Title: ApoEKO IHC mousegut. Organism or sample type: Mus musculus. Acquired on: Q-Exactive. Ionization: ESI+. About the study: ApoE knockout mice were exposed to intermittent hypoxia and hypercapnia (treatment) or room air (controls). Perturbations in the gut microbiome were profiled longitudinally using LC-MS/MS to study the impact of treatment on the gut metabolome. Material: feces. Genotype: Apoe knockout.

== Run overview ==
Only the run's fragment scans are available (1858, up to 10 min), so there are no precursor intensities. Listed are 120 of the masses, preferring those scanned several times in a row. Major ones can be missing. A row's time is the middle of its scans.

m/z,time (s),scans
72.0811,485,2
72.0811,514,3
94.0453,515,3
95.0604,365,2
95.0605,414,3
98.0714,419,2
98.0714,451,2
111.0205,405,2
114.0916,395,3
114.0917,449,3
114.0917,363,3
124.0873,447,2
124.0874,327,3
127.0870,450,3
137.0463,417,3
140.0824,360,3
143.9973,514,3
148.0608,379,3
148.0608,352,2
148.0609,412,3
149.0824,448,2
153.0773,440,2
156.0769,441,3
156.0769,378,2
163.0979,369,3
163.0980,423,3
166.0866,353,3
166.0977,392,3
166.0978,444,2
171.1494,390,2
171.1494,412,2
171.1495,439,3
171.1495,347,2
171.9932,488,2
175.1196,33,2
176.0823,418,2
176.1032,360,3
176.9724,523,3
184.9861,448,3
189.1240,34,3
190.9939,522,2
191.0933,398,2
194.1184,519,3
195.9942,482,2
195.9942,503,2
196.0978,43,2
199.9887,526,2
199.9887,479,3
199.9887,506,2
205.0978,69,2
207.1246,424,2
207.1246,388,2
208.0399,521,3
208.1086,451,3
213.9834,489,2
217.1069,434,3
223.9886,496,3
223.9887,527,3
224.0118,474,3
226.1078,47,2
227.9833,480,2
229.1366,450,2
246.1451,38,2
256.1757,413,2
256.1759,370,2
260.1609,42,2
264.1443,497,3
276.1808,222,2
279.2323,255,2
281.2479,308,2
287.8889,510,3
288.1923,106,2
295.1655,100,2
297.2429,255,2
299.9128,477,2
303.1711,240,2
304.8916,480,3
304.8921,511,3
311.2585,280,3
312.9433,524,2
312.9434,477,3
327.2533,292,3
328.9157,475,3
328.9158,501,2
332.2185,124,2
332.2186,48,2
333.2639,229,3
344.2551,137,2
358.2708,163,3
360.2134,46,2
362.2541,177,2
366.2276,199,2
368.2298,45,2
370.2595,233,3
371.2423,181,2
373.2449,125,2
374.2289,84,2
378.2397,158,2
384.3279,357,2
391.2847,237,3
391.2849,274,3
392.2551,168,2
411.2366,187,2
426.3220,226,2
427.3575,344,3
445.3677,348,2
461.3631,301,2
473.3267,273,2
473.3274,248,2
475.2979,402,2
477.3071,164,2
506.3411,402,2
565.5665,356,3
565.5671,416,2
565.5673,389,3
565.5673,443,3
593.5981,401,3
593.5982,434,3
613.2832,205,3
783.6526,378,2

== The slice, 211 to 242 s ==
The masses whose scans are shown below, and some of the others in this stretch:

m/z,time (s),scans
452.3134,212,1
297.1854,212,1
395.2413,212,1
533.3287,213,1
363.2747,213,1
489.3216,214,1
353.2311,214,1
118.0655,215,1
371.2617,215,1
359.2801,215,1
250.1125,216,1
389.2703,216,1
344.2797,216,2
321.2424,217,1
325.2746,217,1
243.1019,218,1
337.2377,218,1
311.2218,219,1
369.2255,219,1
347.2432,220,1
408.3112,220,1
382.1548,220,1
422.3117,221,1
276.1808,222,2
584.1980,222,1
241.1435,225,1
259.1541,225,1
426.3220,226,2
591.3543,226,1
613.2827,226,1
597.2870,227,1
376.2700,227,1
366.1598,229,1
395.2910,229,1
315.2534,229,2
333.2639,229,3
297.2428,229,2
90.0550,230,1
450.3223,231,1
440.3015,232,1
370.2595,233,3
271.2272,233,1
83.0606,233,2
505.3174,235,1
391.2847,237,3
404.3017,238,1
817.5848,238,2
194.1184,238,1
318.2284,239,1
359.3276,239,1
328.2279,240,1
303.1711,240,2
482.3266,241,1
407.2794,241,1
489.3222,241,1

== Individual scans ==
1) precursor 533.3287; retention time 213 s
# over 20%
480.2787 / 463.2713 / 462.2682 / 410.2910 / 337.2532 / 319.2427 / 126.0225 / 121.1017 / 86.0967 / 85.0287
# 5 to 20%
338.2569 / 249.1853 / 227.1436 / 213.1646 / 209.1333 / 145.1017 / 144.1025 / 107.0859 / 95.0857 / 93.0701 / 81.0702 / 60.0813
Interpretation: Low-mass fragments fit 145.1017 C11H13+, 144.1025 C7H14NO2+, 107.0859 C8H11+, 95.0857 C7H11+, 93.0701 C7H9+, 86.0967 C5H12N+, 85.0287 C4H5O2+, 81.0702 C6H9+, 60.0813 C3H10N+. Commonly read as 86.0967 (leucine or isoleucine immonium), 85.0287 (the acylcarnitine marker), though other structures fit.

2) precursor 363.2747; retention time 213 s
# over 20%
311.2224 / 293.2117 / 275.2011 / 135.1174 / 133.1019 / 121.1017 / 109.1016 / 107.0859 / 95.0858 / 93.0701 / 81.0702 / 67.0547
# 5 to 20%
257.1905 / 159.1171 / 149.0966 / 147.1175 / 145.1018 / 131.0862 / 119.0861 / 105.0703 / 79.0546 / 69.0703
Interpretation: Tentative composition C19H39O6+. (p = 0.53).
Peak assignments: 311.2224: C18H31O4+ | 293.2117: C18H29O3+ | 275.2011: C18H27O2+ | 159.1171: C12H15+ | 149.0966: C10H13O+ | 147.1175: C11H15+ | 145.1018: C11H13+ | 135.1174: C10H15+ | 133.1019: C10H13+ | 131.0862: C10H11+ | 119.0861: C9H11+ | 109.1016: C8H13+ | 107.0859: C8H11+ | 105.0703: C8H9+ | 95.0858: C7H11+ | 93.0701: C7H9+ | 81.0702: C6H9+ | 79.0546: C6H7+ | 69.0703: C5H9+ | 67.0547: C5H7+

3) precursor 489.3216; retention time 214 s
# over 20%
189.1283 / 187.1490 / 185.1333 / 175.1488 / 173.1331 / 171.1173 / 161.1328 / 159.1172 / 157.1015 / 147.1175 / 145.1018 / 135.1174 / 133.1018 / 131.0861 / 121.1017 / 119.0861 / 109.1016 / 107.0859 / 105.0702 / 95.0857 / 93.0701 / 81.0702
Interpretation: Low-mass fragments fit 173.1331 C13H17+, 171.1173 C13H15+, 161.1328 C12H17+, 159.1172 C12H15+, 157.1015 C12H13+, 147.1175 C11H15+, 145.1018 C11H13+, 135.1174 C10H15+, 133.1018 C10H13+, 131.0861 C10H11+, 119.0861 C9H11+, 109.1016 C8H13+, 107.0859 C8H11+, 105.0702 C8H9+, 95.0857 C7H11+, 93.0701 C7H9+, 81.0702 C6H9+.

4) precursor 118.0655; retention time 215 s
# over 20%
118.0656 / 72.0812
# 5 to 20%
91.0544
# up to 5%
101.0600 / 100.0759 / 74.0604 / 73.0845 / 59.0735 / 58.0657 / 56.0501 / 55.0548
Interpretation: Ion formula C8H8N+; adduct and structure open.

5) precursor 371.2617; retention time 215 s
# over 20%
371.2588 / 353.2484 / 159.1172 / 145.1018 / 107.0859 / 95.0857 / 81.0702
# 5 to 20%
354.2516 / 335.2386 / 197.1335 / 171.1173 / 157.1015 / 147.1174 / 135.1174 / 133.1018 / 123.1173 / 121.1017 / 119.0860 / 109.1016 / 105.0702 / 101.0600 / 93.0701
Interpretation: Ion C20H36NO5+, likely [M+NH4]+ of C20H32O5; structure open. The selected precursor is its M+1 isotope peak. (p = 0.74)

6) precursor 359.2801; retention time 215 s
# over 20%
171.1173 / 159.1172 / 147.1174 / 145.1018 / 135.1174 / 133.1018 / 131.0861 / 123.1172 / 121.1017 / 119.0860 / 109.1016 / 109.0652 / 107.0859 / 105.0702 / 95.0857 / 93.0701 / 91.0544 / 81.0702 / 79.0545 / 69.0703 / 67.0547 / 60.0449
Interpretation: Ion C20H39O5+, likely [M+H]+ of C20H38O5; structure open. (p = 0.78).
Peak assignments: 171.1173: C13H15+ | 159.1172: C12H15+ | 147.1174: C11H15+ | 145.1018: C11H13+ | 135.1174: C10H15+ | 133.1018: C10H13+ | 131.0861: C10H11+ | 123.1172: C9H15+ | 119.0860: C9H11+ | 109.1016: C8H13+ | 109.0652: C7H9O+ | 107.0859: C8H11+ | 105.0702: C8H9+ | 95.0857: C7H11+ | 93.0701: C7H9+ | 91.0544: C7H7+ | 81.0702: C6H9+ | 79.0545: C6H7+ | 69.0703: C5H9+ | 67.0547: C5H7+

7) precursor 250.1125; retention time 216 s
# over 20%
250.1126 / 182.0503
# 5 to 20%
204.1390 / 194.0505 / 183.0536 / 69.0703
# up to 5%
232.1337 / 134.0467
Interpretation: [M+H]+ of C11H15N5S; best candidate, uncertain: N-(3-methylbut-2-enyl)-2-methylsulfanyl-7H-purin-6-amine, CSc1nc(NCC=C(C)C)c2[nH]cnc2n1. (p = 0.69). Likely class: Imidazopyrimidines.
Ranked candidates for C11H15N5S [M+H]+: N-(3-methylbut-2-enyl)-2-methylsulfanyl-7H-purin-6-amine, CSc1nc(NCC=C(C)C)c2[nH]cnc2n1, p=69% | other, p=31%
Peak assignments: 250.1126: C11H16N5S+ (precursor) | 194.0505: C7H8N5S+ (C4H8 lost) | 182.0503: C6H8N5S+ (C5H8 lost) | 69.0703: C5H9+

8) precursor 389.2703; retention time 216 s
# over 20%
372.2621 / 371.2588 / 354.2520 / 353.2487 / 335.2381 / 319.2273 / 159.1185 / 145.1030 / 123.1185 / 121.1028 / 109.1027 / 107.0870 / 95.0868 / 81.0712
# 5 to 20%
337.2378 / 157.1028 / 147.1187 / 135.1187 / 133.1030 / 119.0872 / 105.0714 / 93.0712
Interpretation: Ion formula C24H37O4+; adduct and structure open.

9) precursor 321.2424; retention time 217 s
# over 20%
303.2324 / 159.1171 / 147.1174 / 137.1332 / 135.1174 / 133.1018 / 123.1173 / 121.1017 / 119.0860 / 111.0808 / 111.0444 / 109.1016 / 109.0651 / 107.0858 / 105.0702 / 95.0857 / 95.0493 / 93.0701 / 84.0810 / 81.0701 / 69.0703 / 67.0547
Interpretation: Losses from the precursor: H2O to 303.2324. Low-mass fragments fit 159.1171 C12H15+, 147.1174 C11H15+, 137.1332 C10H17+, 135.1174 C10H15+, 133.1018 C10H13+, 123.1173 C9H15+, 119.0860 C9H11+, 111.0808 C7H11O+, 111.0444 C6H7O2+, 109.1016 C8H13+, 109.0651 C7H9O+, 107.0858 C8H11+, 105.0702 C8H9+, 95.0857 C7H11+, 95.0493 C6H7O+, 93.0701 C7H9+, 84.0810 C5H10N+, 81.0701 C6H9+, 69.0703 C5H9+, 67.0547 C5H7+. Commonly read as 84.0810 (lysine or pipecolate immonium), though other structures fit.

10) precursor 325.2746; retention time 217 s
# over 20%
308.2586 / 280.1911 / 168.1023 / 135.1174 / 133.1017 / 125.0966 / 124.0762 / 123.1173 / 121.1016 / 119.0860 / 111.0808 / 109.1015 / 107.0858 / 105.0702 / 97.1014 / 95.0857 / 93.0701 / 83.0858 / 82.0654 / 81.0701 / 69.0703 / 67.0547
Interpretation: Low-mass fragments fit 135.1174 C10H15+, 125.0966 C8H13O+, 124.0762 C7H10NO+, 123.1173 C9H15+, 119.0860 C9H11+, 111.0808 C7H11O+, 109.1015 C8H13+, 107.0858 C8H11+, 105.0702 C8H9+, 97.1014 C7H13+, 95.0857 C7H11+, 93.0701 C7H9+, 83.0858 C6H11+, 82.0654 C5H8N+, 81.0701 C6H9+, 69.0703 C5H9+, 67.0547 C5H7+.

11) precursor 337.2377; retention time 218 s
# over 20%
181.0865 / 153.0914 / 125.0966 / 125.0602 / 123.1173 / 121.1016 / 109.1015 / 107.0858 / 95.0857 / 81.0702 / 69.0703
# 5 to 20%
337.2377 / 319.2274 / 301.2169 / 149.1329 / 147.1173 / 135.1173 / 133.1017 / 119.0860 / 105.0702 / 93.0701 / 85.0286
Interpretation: Ion formula C20H33O4+; adduct and structure open. (p = 1.00).
Peak assignments: 337.2377: C20H33O4+ (precursor) | 319.2274: C20H31O3+ (H2O lost) | 301.2169: C20H29O2+ (2 H2O lost) | 181.0865: C10H13O3+ | 153.0914: C9H13O2+ | 149.1329: C11H17+ | 147.1173: C11H15+ | 135.1173: C10H15+ | 133.1017: C10H13+ | 125.0966: C8H13O+ | 125.0602: C7H9O2+ | 123.1173: C9H15+ | 119.0860: C9H11+ | 109.1015: C8H13+ | 107.0858: C8H11+ | 105.0702: C8H9+ | 95.0857: C7H11+ | 93.0701: C7H9+ | 85.0286: C4H5O2+ | 81.0702: C6H9+ | 69.0703: C5H9+

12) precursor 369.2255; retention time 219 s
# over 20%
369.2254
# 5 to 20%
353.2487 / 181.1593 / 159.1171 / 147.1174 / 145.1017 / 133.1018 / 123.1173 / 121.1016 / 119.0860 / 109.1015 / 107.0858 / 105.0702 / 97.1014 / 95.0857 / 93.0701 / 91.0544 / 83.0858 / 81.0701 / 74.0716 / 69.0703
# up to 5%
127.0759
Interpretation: Tentative composition C18H34NaO6+. This scan alone may not settle the call. (p = 0.64).
Peak assignments: 369.2254: C18H34NaO6+ (precursor) | 181.1593: C12H21O+ | 159.1171: C12H15+ | 147.1174: C11H15+ | 145.1017: C11H13+ | 133.1018: C10H13+ | 127.0759: C7H11O2+ | 123.1173: C9H15+ | 119.0860: C9H11+ | 109.1015: C8H13+ | 107.0858: C8H11+ | 105.0702: C8H9+ | 97.1014: C7H13+ | 95.0857: C7H11+ | 93.0701: C7H9+ | 91.0544: C7H7+ | 83.0858: C6H11+ | 81.0701: C6H9+ | 69.0703: C5H9+

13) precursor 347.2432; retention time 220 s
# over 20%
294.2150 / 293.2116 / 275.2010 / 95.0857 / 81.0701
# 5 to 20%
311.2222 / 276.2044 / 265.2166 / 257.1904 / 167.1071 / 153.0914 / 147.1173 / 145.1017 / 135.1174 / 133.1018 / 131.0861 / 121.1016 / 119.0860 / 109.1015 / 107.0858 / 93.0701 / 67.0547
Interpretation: Ion C18H35O6+, likely [M+H]+ of C18H34O6; structure open. (p = 1.00). Likely class: Fatty Acyls.
Peak assignments: 311.2222: C18H31O4+ (2 H2O lost) | 293.2116: C18H29O3+ (3 H2O lost) | 275.2010: C18H27O2+ | 265.2166: C17H29O2+ | 257.1904: C18H25O+ | 167.1071: C10H15O2+ | 153.0914: C9H13O2+ | 147.1173: C11H15+ | 145.1017: C11H13+ | 135.1174: C10H15+ | 133.1018: C10H13+ | 131.0861: C10H11+ | 119.0860: C9H11+ | 109.1015: C8H13+ | 107.0858: C8H11+ | 95.0857: C7H11+ | 93.0701: C7H9+ | 81.0701: C6H9+ | 67.0547: C5H7+

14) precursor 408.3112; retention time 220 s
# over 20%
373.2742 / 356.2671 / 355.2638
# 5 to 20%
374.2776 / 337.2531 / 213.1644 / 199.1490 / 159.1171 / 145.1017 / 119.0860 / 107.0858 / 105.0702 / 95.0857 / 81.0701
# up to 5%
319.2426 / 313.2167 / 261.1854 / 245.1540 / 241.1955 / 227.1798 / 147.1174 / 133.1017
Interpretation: [M+NH4]+ of C24H38O4; a weak lead is 7alpha-hydroxy-3-oxo-5beta-cholan-24-oate, CC(CCC(=O)O)C1CCC2C3C(O)CC4CC(=O)CCC4(C)C3CCC12C or something close to it. (p = 0.69). Likely class: Steroids and steroid derivatives.
Peak assignments: 373.2742: C24H37O3+ (H2O + NH3 lost) | 355.2638: C24H35O2+ (2 H2O + NH3 lost) | 337.2531: C24H33O+ | 213.1644: C16H21+ | 199.1490: C15H19+ | 159.1171: C12H15+ | 147.1174: C11H15+ | 145.1017: C11H13+ | 133.1017: C10H13+ | 119.0860: C9H11+ | 107.0858: C8H11+ | 105.0702: C8H9+ | 95.0857: C7H11+ | 81.0701: C6H9+

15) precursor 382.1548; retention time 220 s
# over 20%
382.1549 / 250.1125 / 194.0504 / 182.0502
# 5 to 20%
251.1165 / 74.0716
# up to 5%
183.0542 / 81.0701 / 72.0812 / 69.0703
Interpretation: Likely CSc1nc(NCC=C(C)C)c2ncn(C3OC(CO)C(O)C3O)c2n1 (C16H23N5O4S, [M+H]+). (p = 0.74). Likely class: Purine nucleosides.
Ranked candidates for C16H23N5O4S [M+H]+: CSc1nc(NCC=C(C)C)c2ncn(C3OC(CO)C(O)C3O)c2n1, p=74% | other, p=26%
Peak assignments: 382.1549: C16H24N5O4S+ (precursor) | 250.1125: C11H16N5S+ (piece *n1cnc2c(NCC=C(C)C)nc(SC)nc21) | 194.0504: C7H8N5S+ | 182.0502: C6H8N5S+

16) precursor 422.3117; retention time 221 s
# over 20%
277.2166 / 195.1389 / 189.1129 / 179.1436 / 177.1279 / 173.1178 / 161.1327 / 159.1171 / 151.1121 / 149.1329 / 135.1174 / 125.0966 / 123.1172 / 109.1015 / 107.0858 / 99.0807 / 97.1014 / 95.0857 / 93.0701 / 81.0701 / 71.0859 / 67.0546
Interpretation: Likely the lipid MG 18:1;O3 (C21H40O7, [M+NH4]+). (p = 0.84).
Peak assignments: 277.2166: C18H29O2+ | 195.1389: C12H19O2+ | 189.1129: C9H17O4+ | 179.1436: C12H19O+ | 177.1279: C12H17O+ | 173.1178: C9H17O3+ | 161.1327: C12H17+ | 159.1171: C12H15+ | 151.1121: C10H15O+ | 149.1329: C11H17+ | 135.1174: C10H15+ | 125.0966: C8H13O+ | 123.1172: C9H15+ | 109.1015: C8H13+ | 107.0858: C8H11+ | 99.0807: C6H11O+ | 97.1014: C7H13+ | 95.0857: C7H11+ | 93.0701: C7H9+ | 81.0701: C6H9+ | 71.0859: C5H11+ | 67.0546: C5H7+

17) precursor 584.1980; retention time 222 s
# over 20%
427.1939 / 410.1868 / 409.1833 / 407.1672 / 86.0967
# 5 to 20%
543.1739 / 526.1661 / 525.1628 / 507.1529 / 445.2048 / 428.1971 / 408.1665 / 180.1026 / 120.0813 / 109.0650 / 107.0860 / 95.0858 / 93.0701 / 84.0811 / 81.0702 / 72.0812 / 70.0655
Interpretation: Low-mass fragments fit 120.0813 C8H10N+, 109.0650 C7H9O+, 107.0860 C8H11+, 95.0858 C7H11+, 93.0701 C7H9+, 86.0967 C5H12N+, 84.0811 C5H10N+, 81.0702 C6H9+, 72.0812 C4H10N+, 70.0655 C4H8N+. Commonly read as 86.0967 (leucine or isoleucine immonium), though other structures fit.

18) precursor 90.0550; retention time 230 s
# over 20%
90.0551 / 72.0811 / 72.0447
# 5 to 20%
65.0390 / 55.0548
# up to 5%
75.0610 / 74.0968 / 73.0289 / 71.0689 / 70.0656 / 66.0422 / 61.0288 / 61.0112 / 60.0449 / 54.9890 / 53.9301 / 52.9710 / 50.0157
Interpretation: Ion C3H8NO2+, likely [M+H]+ of C3H7NO2; structure open.

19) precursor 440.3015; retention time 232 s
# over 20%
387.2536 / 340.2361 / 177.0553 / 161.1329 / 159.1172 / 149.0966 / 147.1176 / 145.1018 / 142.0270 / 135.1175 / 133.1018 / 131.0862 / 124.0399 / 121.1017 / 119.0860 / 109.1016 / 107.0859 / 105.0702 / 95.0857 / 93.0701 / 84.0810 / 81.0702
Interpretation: Tentative composition C24H42NO6+. (p = 0.53).
Peak assignments: 387.2536: C24H35O4+ (2 H2O + NH3 lost) | 177.0553: C10H9O3+ | 161.1329: C12H17+ | 159.1172: C12H15+ | 149.0966: C10H13O+ | 147.1176: C11H15+ | 145.1018: C11H13+ | 142.0270: C6H6O4+• | 135.1175: C10H15+ | 133.1018: C10H13+ | 131.0862: C10H11+ | 119.0860: C9H11+ | 109.1016: C8H13+ | 107.0859: C8H11+ | 105.0702: C8H9+ | 95.0857: C7H11+ | 93.0701: C7H9+ | 81.0702: C6H9+

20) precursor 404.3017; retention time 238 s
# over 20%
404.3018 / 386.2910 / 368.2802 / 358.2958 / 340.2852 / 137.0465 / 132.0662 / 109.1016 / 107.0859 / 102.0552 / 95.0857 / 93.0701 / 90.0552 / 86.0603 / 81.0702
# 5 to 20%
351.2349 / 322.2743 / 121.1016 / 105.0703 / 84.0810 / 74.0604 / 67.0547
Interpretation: Losses from the precursor: H2O to 386.2910, 2 H2O to 368.2802, CH2O2 to 358.2958, CH2O2 + H2O to 340.2852. Low-mass fragments fit 137.0465 C5H5N4O+, 132.0662 C5H10NO3+, 109.1016 C8H13+, 107.0859 C8H11+, 105.0703 C8H9+, 102.0552 C4H8NO2+, 95.0857 C7H11+, 93.0701 C7H9+, 90.0552 C3H8NO2+, 86.0603 C4H8NO+, 84.0810 C5H10N+, 81.0702 C6H9+, 74.0604 C3H8NO+, 67.0547 C5H7+.

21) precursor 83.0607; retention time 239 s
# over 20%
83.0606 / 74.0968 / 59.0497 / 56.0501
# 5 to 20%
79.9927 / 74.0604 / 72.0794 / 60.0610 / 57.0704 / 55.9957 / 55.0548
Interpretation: [M+H]+ of C4H6N2; best candidate, uncertain: Fomepizole, Cc1cn[nH]c1.

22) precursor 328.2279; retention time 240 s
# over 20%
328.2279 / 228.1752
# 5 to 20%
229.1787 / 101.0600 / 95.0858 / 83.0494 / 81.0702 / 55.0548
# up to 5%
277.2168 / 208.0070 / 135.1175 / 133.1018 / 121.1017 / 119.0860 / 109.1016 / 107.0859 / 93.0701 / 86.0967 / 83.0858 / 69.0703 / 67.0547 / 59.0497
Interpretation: Tentative composition C21H30NO2+. (p = 0.53).
Peak assignments: 328.2279: C21H30NO2+ (precursor) | 228.1752: C16H22N+ | 135.1175: C10H15+ | 133.1018: C10H13+ | 119.0860: C9H11+ | 109.1016: C8H13+ | 107.0859: C8H11+ | 101.0600: C5H9O2+ | 95.0858: C7H11+ | 93.0701: C7H9+ | 86.0967: C5H12N+ | 83.0858: C6H11+ | 83.0494: C5H7O+ | 81.0702: C6H9+ | 69.0703: C5H9+ | 67.0547: C5H7+ | 59.0497: C3H7O+ | 55.0548: C4H7+

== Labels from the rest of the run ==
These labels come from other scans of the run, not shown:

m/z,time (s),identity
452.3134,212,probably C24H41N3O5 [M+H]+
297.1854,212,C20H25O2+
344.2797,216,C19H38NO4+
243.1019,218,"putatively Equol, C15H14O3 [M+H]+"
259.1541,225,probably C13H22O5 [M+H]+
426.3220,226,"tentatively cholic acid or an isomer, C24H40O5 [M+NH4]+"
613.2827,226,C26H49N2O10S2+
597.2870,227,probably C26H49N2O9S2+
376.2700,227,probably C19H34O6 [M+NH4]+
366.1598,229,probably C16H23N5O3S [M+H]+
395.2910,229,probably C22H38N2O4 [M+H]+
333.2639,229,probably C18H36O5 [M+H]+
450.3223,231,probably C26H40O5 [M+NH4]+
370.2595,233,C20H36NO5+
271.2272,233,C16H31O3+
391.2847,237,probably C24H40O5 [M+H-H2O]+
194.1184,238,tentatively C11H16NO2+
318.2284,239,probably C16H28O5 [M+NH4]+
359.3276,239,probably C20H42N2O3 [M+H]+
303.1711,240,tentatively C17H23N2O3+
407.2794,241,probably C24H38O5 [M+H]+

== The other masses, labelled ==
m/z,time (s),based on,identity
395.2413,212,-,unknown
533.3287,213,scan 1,unknown
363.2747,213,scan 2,tentatively C19H39O6+
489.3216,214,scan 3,unknown
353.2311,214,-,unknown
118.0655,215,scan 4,probably C8H8N+
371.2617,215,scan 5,perhaps an isotope peak of C20H36NO5+
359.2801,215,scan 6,probably C20H38O5 [M+H]+
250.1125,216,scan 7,"tentatively N-(3-methylbut-2-enyl)-2-methylsulfanyl-7H-purin-6-amine, C11H15N5S [M+H]+"
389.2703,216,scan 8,probably C24H37O4+
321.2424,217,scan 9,unknown
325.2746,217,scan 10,unknown
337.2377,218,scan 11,C20H33O4+
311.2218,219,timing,probably [M+H-2H2O]+ of the molecule that gives 347.2432 (C18H34O6)
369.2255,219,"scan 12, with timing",probably [M+Na]+ of the molecule that gives 347.2432 (C18H34O6)
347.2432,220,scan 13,probably C18H34O6 [M+H]+
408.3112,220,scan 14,"tentatively 7alpha-hydroxy-3-oxo-5beta-cholan-24-oate or an isomer, C24H38O4 [M+NH4]+"
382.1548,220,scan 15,"likely CSc1nc(NCC=C(C)C)c2ncn(C3OC(CO)C(O)C3O)c2n1, C16H23N5O4S [M+H]+"
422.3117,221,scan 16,"likely MG 18:1;O3, C21H40O7 [M+NH4]+"
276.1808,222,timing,probably [M+NH4]+ of the molecule that gives 259.1541 (C13H22O5)
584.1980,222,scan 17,unknown
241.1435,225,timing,probably [M+H-H2O]+ of the molecule that gives 259.1541 (C13H22O5)
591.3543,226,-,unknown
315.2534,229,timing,probably [M+H-H2O]+ of the molecule that gives 333.2639 (C18H36O5)
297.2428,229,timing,probably [M+H-2H2O]+ of the molecule that gives 333.2639 (C18H36O5)
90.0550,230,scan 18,probably C3H7NO2 [M+H]+
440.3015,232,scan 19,tentatively C24H42NO6+
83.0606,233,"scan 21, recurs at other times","tentatively Fomepizole, C4H6N2 [M+H]+ (perhaps background, or a peak's tail)"
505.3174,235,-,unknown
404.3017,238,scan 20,unknown
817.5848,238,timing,probably [2M+H]+ of the molecule that gives 391.2847 (C24H40O5)
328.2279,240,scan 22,tentatively C21H30NO2+
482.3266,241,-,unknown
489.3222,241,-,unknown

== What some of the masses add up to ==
- At 220 s, 3 masses probably come from one molecule, C18H34O6: 347.2432 [M+H]+, 369.2255 [M+Na]+ and 311.2218 [M+H-2H2O]+.
- At 225 s, 3 masses probably come from one molecule, C13H22O5: 259.1541 [M+H]+, 276.1808 [M+NH4]+ and 241.1435 [M+H-H2O]+.
- At 229 s, 3 masses probably come from one molecule, C18H36O5: 333.2639 [M+H]+, 315.2534 [M+H-H2O]+ and 297.2428 [M+H-2H2O]+.
- At 237 s, 2 masses probably come from one molecule, C24H40O5: 391.2847 [M+H-H2O]+ and 817.5848 [2M+H]+.